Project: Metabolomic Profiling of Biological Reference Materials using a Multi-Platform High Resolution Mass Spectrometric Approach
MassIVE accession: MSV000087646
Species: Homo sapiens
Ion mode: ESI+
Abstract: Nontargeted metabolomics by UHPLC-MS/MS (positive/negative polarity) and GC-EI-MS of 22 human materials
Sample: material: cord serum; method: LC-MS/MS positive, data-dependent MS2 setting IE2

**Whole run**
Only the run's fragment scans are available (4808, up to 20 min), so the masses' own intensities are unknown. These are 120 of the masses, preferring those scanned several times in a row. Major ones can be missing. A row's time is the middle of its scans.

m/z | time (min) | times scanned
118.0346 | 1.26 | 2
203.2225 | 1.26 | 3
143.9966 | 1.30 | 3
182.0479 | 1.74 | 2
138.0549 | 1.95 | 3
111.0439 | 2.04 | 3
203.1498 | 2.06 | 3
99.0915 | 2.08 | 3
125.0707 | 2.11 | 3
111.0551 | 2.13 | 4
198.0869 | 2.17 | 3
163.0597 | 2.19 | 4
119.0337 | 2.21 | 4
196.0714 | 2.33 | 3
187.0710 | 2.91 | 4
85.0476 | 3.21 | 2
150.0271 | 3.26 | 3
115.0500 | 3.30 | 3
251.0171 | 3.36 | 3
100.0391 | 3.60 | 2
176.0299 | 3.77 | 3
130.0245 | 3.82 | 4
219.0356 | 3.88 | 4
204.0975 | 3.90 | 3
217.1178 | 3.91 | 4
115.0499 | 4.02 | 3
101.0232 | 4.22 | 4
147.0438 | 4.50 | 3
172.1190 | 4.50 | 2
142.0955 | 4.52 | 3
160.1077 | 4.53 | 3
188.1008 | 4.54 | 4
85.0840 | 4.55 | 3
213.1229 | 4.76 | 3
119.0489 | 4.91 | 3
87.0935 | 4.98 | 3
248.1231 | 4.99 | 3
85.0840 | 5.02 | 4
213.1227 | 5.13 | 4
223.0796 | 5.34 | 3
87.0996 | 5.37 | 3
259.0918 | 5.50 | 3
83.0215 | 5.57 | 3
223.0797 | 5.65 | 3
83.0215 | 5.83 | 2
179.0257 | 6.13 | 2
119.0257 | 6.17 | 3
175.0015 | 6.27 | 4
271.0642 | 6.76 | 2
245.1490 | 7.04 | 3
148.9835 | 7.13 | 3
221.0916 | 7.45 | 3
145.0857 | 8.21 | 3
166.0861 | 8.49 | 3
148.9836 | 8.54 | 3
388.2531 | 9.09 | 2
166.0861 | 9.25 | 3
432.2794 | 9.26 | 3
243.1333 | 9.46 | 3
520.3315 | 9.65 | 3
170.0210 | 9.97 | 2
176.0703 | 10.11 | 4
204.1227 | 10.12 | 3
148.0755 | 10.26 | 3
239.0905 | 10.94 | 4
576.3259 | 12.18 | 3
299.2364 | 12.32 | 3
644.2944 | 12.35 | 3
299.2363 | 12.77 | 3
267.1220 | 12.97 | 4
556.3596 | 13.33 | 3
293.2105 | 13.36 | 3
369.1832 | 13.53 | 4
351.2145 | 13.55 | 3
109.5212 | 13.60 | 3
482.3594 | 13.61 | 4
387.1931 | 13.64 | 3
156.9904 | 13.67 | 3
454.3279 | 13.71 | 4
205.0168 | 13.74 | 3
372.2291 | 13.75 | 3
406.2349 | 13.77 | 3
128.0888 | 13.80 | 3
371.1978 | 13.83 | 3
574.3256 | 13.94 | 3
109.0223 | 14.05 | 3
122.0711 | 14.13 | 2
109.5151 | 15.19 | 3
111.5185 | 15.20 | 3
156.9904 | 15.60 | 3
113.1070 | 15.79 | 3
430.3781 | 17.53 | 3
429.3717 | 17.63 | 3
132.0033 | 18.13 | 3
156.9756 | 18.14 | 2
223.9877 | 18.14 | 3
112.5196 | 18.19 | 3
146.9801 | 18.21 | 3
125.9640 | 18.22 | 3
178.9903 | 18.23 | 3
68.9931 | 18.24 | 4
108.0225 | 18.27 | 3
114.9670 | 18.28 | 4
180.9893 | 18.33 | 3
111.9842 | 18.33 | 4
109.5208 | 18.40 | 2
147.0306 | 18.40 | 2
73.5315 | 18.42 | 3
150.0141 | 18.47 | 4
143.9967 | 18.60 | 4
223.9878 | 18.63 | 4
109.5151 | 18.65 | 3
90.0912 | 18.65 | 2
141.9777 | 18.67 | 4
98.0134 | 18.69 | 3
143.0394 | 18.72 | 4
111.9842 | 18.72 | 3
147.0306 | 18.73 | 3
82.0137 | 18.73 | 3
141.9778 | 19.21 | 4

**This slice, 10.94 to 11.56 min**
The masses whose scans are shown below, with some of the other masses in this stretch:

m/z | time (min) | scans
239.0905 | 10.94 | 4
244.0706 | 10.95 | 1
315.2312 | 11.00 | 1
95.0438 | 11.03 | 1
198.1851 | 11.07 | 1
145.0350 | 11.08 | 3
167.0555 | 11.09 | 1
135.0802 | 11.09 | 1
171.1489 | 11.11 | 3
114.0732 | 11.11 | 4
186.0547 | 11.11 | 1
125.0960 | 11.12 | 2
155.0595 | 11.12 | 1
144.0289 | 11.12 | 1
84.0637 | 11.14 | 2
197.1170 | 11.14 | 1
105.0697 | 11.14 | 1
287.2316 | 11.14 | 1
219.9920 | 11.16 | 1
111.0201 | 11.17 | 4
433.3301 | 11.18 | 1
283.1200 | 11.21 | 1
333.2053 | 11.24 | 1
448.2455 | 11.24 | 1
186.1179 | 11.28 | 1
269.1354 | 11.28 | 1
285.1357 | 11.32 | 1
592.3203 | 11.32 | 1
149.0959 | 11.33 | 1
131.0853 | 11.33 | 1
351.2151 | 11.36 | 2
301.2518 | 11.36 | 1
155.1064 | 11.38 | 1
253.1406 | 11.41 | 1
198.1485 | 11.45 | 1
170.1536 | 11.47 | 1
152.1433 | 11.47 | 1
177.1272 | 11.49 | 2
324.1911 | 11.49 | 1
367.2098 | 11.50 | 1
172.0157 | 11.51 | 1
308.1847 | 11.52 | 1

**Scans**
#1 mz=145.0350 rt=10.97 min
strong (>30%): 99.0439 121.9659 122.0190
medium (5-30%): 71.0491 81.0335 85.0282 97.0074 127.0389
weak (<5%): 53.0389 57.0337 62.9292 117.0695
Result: Small ions: 99.0439 C5H7O2+, 85.0282 C4H5O2+, 71.0491 C4H7O+.

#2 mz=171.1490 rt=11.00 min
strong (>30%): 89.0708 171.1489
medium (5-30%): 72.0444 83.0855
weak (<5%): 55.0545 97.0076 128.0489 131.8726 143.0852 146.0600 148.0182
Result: C9H19N2O+; most likely C9H18N2O as [M+H]+. No structure assigned. (p = 0.89).
Structure candidates for C9H18N2O [M+H]+, most likely first:
- 3-Cyclohexyl-1,1-dimethylurea, CN(C)C(=O)NC1CCCCC1 (28%)
- none of these (72%)
Peak formulas, by exact mass:
- 55.0545: C4H7+
- 72.0444: C3H6NO+ loss of C6H13N
- 83.0855: C6H11+ loss of C3H8N2O
- 89.0708: C3H9N2O+ loss of C6H10
- 171.1489: C9H19N2O+ precursor

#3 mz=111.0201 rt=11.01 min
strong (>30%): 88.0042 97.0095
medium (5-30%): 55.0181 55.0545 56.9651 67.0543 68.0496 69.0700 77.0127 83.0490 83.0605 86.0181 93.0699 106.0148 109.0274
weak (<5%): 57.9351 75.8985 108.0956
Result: Small ions: 55.0181 C3H3O+.

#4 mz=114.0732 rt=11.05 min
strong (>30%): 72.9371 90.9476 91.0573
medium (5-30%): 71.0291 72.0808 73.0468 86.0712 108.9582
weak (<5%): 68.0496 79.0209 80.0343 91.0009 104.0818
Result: No confident match or formula.

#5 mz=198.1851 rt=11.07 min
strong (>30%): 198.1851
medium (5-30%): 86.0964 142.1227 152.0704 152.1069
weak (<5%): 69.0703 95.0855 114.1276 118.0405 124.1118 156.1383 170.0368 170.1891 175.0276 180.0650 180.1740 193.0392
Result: Ion formula C12H24NO+; adduct and structure open. (p = 0.99).
Peak formulas, by exact mass:
- 69.0703: C5H9+
- 86.0964: C5H12N+
- 95.0855: C7H11+
- 114.1276: C7H16N+ loss of C5H8O
- 124.1118: C8H14N+ loss of C4H10O
- 142.1227: C8H16NO+ loss of C4H8
- 156.1383: C9H18NO+ loss of C3H6
- 170.1891: C11H24N+ loss of CO
- 180.1740: C12H22N+ loss of H2O
- 198.1851: C12H24NO+ precursor

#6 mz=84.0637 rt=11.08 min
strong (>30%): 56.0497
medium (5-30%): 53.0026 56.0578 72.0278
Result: C4H7N2+; most likely C4H6N2 as [M+H]+. No structure assigned. What was isolated is the M+1 isotope of that ion. (p = 0.91)

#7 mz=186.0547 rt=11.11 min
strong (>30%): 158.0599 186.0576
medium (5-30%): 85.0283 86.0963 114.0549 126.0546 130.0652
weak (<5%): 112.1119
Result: Ion formula C11H8NO2+; adduct and structure open. (p = 1.00).
Structure candidates for C11H9NO3 [M+H-H2O]+, most likely first:
- Indole-3-pyrubate, O=C(O)C(=O)Cc1c[nH]c2ccccc12 (22%)
- none of these (78%)
Peak formulas, by exact mass:
- 130.0652: C9H8N+ loss of C2O2
- 158.0599: C10H8NO+ loss of CO

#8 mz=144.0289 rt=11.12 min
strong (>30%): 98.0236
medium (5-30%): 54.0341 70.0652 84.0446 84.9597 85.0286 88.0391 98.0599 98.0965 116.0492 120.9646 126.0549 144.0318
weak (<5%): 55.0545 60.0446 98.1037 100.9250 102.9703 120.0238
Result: C5H6NO4+; most likely C5H5NO4 as [M+H]+. No structure assigned. (p = 0.91).
Peak formulas, by exact mass:
- 54.0341: C3H4N+ loss of C2H2O4
- 85.0286: C4H5O2+ loss of CHNO2
- 88.0391: C3H6NO2+ loss of C2O2
- 98.0236: C4H4NO2+ loss of CH2O2

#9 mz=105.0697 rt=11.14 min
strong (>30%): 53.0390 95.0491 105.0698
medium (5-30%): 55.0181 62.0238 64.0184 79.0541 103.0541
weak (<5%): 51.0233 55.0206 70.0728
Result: Ion formula C8H9+; adduct and structure open.

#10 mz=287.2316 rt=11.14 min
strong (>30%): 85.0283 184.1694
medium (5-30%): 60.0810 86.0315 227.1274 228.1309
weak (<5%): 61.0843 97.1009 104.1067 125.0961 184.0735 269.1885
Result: Best ion formula, uncertain: C15H31N2O3+. This ion alone may not settle the call. (p = 0.52).
Peak formulas, by exact mass:
- 60.0810: C3H10N+
- 85.0283: C4H5O2+
- 184.1694: C11H22NO+

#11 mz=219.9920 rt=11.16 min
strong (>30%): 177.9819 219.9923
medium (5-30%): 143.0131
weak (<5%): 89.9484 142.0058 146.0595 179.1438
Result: C8H8Cl2NO2+; most likely C8H7Cl2NO2 as [M+H]+. No structure assigned. (p = 1.00).
Structure candidates for C8H7Cl2NO2 [M+H]+, most likely first:
- N-(3,5-dichloro-4-hydroxyphenyl)acetamide, CC(=O)Nc1cc(Cl)c(O)c(Cl)c1 (46%)
- N-(2,5-dichloro-4-hydroxyphenyl)acetamide, CC(=O)Nc1cc(Cl)c(O)cc1Cl (3%)
- none of these (51%)
Peak formulas, by exact mass:
- 142.0058: C6H5ClNO+ loss of C2H3ClO
- 143.0131: C6H6ClNO+•
- 177.9819: C6H6Cl2NO+ loss of C2H2O
- 219.9923: C8H8Cl2NO2+ precursor

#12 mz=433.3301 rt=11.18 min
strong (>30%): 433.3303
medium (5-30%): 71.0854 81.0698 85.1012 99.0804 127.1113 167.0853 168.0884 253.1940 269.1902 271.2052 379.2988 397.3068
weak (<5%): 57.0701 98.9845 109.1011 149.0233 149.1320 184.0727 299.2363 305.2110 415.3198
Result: Best ion formula, uncertain: C27H45O4+. (p = 0.67).
Structure candidates for C27H44O4 [M+H]+, most likely first:
- CC(CO)CCC1OC2CC3C4CC(=O)C5CC(O)CCC5(C)C4CCC3(C)C2C1C (21%)
- C=C1C(=CC=C2CCCC3(C)C2CCC3C(C)C(O)CCC(C)(C)O)CC(O)CC1O (10%)
- none of these (69%)
Peak formulas, by exact mass:
- 57.0701: C4H9+
- 71.0854: C5H11+
- 81.0698: C6H9+
- 85.1012: C6H13+
- 99.0804: C6H11O+
- 109.1011: C8H13+
- 127.1113: C8H15O+
- 149.0233: C8H5O3+
- 149.1320: C11H17+
- 167.0853: C13H11+
- 271.2052: C19H27O+
- 299.2363: C21H31O+
- 305.2110: C19H29O3+
- 379.2988: C27H39O+ loss of 3 H2O
- 415.3198: C27H43O3+ loss of H2O
- 433.3303: C27H45O4+ precursor

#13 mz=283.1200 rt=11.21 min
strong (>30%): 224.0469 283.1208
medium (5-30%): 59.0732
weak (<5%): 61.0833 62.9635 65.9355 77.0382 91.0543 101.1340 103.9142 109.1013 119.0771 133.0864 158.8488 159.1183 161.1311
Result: Mass differences fit C3H9N to 224.0469. Ranked ion formulas (unconfirmed): C14H20ClN2O2+ 0.66. Top candidate: [M+H]+ of C14H19ClN2O2. Assuming C14H20ClN2O2+: fragments: 224.0469 C11H11ClNO2+, 91.0543 C7H7+.

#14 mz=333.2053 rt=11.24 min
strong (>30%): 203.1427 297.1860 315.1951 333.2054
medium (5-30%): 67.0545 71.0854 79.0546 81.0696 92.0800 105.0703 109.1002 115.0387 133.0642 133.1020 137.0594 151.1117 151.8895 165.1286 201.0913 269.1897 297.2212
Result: Ion formula C20H29O4+; adduct and structure open. (p = 1.00).
Peak formulas, by exact mass:
- 67.0545: C5H7+
- 71.0854: C5H11+
- 79.0546: C6H7+
- 81.0696: C6H9+
- 105.0703: C8H9+
- 109.1002: C8H13+
- 115.0387: C5H7O3+
- 133.0642: C9H9O+
- 133.1020: C10H13+
- 137.0594: C8H9O2+
- 151.1117: C10H15O+
- 201.0913: C13H13O2+
- 203.1427: C14H19O+
- 269.1897: C19H25O+ loss of CH2O2 + H2O
- 315.1951: C20H27O3+ loss of H2O
- 333.2054: C20H29O4+ precursor

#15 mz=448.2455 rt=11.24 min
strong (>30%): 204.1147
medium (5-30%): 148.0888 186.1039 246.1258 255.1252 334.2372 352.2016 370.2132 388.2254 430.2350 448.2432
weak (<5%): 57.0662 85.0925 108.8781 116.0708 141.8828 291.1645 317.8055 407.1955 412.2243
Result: Mass differences fit H2O to 430.2350, C2H4O2 to 388.2254.

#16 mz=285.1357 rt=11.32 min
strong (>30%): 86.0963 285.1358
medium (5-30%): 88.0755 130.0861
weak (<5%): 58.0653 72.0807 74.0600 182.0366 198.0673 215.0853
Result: Ranked ion formulas (unconfirmed): C14H22ClN2O2+ 0.56; C13H22N2O3P+ 0.16. Top candidate: [M+H]+ of C14H21ClN2O2. Assuming C14H22ClN2O2+: fragments: 198.0673 C10H13ClNO+, 182.0366 C9H9ClNO+, 130.0861 C6H12NO2+, 88.0755 C4H10NO+, 86.0963 C5H12N+, 58.0653 C3H8N+.

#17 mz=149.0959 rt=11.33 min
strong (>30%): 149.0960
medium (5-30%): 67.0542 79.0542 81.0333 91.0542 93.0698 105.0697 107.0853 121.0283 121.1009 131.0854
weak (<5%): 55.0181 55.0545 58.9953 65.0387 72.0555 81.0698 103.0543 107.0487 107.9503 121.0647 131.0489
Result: Ion formula C10H13O+; adduct and structure open. (p = 1.00).
Peak formulas, by exact mass:
- 55.0181: C3H3O+ loss of C7H10
- 55.0545: C4H7+ loss of C6H6O
- 65.0387: C5H5+ loss of C5H8O
- 67.0542: C5H7+ loss of C5H6O
- 79.0542: C6H7+ loss of C4H6O
- 81.0333: C5H5O+ loss of C5H8
- 81.0698: C6H9+ loss of C4H4O
- 91.0542: C7H7+ loss of C3H6O
- 93.0698: C7H9+ loss of C3H4O
- 103.0543: C8H7+ loss of C2H6O
- 105.0697: C8H9+ loss of C2H4O
- 107.0487: C7H7O+ loss of C3H6
- 107.0853: C8H11+ loss of C2H2O
- 121.0647: C8H9O+ loss of C2H4
- 121.1009: C9H13+ loss of CO
- 131.0854: C10H11+ loss of H2O
- 149.0960: C10H13O+ precursor

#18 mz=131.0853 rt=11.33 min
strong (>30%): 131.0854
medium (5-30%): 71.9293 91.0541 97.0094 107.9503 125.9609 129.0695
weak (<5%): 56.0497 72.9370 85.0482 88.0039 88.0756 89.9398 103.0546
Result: Ion formula C10H11+; adduct and structure open. This ion alone may not settle the call.

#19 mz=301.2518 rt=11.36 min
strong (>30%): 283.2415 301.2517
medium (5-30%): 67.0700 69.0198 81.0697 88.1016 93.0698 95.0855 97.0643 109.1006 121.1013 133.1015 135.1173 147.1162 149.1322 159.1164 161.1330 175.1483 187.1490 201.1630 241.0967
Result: Ion formula C21H33O+; adduct and structure open. (p = 1.00). Class: Steroids and steroid derivatives.
Peak formulas, by exact mass:
- 81.0697: C6H9+
- 93.0698: C7H9+
- 95.0855: C7H11+
- 97.0643: C6H9O+
- 109.1006: C8H13+
- 121.1013: C9H13+
- 133.1015: C10H13+
- 135.1173: C10H15+
- 147.1162: C11H15+
- 149.1322: C11H17+
- 159.1164: C12H15+
- 161.1330: C12H17+
- 175.1483: C13H19+
- 201.1630: C15H21+
- 283.2415: C21H31+ loss of H2O
- 301.2517: C21H33O+ precursor

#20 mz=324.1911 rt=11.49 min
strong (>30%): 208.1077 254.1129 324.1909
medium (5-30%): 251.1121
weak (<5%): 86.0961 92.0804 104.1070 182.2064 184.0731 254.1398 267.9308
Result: Best ion formula, uncertain: C16H26N3O4+. This ion alone may not settle the call. (p = 0.62).
Peak formulas, by exact mass:
- 208.1077: C10H14N3O2+
- 254.1129: C11H16N3O4+ loss of C5H10
- 324.1909: C16H26N3O4+ precursor

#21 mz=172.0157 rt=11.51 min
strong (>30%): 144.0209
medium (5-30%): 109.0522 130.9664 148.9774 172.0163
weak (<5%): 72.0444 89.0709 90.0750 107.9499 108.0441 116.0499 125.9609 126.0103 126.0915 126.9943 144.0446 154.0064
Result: C7H7ClNO2+; most likely C7H6ClNO2 as [M+H]+. No structure assigned. (p = 0.95).
Structure candidates for C7H6ClNO2 [M+H]+, most likely first:
- (2-amino-4-chlorophenyl) formate, Nc1cc(Cl)ccc1OC=O (7%)
- N-(5-chloro-2-hydroxyphenyl)formamide, O=CNc1cc(Cl)ccc1O (in silico) (3%)
- none of these (90%)
Peak formulas, by exact mass:
- 109.0522: C6H7NO+•
- 126.9943: C6H4ClO+ loss of CH3NO
- 144.0209: C6H7ClNO+ loss of CO
- 172.0163: C7H7ClNO2+ precursor

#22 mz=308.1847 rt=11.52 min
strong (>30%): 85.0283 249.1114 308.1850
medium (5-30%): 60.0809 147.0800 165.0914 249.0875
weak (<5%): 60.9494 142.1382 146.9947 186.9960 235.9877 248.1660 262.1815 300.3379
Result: Ion formula C17H26NO4+; adduct and structure open. (p = 1.00).
Peak formulas, by exact mass:
- 60.0809: C3H10N+
- 85.0283: C4H5O2+
- 147.0800: C10H11O+
- 165.0914: C10H13O2+
- 249.1114: C14H17O4+ loss of C3H9N
- 308.1850: C17H26NO4+ precursor

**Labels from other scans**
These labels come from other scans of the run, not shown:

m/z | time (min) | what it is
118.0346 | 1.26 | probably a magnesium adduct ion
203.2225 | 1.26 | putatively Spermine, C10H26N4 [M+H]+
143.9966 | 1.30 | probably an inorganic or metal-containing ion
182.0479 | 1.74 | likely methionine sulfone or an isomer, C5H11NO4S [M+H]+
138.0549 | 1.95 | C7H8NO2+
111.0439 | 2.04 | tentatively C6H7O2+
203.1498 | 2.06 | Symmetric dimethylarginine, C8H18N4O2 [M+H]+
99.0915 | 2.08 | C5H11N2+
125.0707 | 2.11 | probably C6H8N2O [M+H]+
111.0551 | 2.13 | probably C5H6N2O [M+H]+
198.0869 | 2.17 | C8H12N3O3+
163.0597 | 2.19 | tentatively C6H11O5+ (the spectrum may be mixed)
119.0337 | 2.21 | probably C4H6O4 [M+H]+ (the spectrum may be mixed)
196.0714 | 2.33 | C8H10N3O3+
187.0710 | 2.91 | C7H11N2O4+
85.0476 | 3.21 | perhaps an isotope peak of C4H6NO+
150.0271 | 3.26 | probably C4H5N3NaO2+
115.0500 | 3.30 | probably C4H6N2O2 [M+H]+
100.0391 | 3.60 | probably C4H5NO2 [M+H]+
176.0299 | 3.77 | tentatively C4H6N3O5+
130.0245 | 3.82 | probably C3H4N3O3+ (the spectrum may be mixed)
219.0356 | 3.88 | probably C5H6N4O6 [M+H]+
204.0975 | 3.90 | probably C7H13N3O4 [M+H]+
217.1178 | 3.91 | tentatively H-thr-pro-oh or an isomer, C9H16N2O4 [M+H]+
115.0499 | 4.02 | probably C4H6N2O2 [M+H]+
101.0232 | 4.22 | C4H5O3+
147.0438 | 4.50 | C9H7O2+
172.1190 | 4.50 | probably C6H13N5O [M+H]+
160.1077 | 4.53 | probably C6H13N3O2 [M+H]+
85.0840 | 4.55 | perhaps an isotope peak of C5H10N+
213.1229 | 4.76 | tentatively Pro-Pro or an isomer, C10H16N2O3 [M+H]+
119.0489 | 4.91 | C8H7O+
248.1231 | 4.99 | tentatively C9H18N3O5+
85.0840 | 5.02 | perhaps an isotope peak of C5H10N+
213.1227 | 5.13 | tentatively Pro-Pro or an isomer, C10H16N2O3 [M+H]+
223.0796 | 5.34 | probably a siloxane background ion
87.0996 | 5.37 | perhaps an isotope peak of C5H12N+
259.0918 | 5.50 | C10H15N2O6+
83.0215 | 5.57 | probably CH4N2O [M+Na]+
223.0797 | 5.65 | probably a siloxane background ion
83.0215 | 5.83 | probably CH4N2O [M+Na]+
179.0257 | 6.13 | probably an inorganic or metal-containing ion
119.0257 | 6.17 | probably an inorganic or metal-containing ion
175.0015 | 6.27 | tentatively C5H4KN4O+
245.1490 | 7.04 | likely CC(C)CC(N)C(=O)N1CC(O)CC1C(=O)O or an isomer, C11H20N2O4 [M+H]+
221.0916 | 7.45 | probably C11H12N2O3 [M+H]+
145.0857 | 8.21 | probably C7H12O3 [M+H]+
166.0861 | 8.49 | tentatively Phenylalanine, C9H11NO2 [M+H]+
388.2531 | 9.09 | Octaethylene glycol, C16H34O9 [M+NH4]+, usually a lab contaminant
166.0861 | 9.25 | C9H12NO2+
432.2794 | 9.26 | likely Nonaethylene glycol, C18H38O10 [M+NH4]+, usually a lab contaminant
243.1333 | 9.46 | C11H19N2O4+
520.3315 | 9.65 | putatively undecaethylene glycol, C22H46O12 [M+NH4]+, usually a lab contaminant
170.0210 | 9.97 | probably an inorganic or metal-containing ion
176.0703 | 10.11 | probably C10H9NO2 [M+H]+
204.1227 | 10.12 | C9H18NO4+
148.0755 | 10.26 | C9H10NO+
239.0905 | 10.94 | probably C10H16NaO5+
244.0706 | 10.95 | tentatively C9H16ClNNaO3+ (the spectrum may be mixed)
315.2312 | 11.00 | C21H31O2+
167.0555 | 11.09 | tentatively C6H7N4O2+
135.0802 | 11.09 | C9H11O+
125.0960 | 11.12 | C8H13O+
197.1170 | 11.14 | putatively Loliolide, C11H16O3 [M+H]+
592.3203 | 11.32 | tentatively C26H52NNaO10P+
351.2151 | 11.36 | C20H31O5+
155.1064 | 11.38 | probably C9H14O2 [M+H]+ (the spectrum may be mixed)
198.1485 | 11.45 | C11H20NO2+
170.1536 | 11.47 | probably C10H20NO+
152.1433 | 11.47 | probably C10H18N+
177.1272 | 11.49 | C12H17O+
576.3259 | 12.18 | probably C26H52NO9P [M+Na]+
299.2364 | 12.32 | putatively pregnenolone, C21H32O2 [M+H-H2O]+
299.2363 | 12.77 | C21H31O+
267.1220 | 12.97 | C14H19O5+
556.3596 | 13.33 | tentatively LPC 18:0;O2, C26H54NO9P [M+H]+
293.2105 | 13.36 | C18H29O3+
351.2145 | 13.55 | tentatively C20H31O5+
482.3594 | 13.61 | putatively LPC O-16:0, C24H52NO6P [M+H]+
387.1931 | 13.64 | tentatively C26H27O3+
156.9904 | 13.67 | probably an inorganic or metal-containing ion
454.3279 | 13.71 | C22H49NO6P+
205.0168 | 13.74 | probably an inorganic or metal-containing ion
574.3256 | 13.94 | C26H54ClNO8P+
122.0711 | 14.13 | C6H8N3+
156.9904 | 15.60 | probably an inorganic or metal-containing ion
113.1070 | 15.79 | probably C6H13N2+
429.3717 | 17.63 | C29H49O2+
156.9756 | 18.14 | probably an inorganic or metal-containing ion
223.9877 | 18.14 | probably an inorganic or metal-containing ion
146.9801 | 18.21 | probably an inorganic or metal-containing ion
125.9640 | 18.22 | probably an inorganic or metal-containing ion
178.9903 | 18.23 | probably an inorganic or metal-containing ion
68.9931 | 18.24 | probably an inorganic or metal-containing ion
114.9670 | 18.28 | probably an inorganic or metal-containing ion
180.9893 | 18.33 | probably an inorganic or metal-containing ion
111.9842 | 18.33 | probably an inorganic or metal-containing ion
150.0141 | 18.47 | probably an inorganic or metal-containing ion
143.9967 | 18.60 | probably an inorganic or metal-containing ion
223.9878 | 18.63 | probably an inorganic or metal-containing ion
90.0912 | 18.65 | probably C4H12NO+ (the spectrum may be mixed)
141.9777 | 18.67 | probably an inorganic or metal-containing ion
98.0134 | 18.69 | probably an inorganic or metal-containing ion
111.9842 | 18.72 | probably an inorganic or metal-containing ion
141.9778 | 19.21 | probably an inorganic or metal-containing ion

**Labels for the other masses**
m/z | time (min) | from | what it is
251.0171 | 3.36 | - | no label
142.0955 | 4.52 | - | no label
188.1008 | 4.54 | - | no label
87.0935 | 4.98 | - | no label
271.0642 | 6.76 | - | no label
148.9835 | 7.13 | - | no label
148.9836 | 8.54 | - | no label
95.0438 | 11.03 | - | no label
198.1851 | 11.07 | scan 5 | C12H24NO+
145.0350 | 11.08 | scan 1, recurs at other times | no label (perhaps background, or a peak's tail)
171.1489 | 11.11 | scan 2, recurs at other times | probably C9H18N2O [M+H]+ (perhaps background, or a peak's tail)
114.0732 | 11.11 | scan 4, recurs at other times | no label (perhaps background, or a peak's tail)
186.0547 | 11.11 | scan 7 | C11H8NO2+
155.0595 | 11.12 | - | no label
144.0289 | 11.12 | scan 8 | probably C5H5NO4 [M+H]+
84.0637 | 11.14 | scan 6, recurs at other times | perhaps an isotope peak of C4H7N2+ (perhaps background, or a peak's tail)
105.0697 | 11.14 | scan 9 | probably C8H9+
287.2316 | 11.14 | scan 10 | tentatively C15H31N2O3+
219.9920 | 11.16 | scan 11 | probably C8H7Cl2NO2 [M+H]+
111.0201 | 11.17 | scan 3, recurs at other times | no label (perhaps background, or a peak's tail)
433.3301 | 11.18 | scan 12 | tentatively C27H45O4+
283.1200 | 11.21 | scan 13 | no label
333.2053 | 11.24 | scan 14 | C20H29O4+
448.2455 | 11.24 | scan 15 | no label
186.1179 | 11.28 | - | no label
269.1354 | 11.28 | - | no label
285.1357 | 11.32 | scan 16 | no label
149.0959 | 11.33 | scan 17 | C10H13O+
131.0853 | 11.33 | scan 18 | probably C10H11+
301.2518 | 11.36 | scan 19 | C21H33O+
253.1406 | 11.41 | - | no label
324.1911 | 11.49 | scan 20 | tentatively C16H26N3O4+
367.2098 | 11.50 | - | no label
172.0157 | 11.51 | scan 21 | probably C7H6ClNO2 [M+H]+
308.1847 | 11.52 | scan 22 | C17H26NO4+
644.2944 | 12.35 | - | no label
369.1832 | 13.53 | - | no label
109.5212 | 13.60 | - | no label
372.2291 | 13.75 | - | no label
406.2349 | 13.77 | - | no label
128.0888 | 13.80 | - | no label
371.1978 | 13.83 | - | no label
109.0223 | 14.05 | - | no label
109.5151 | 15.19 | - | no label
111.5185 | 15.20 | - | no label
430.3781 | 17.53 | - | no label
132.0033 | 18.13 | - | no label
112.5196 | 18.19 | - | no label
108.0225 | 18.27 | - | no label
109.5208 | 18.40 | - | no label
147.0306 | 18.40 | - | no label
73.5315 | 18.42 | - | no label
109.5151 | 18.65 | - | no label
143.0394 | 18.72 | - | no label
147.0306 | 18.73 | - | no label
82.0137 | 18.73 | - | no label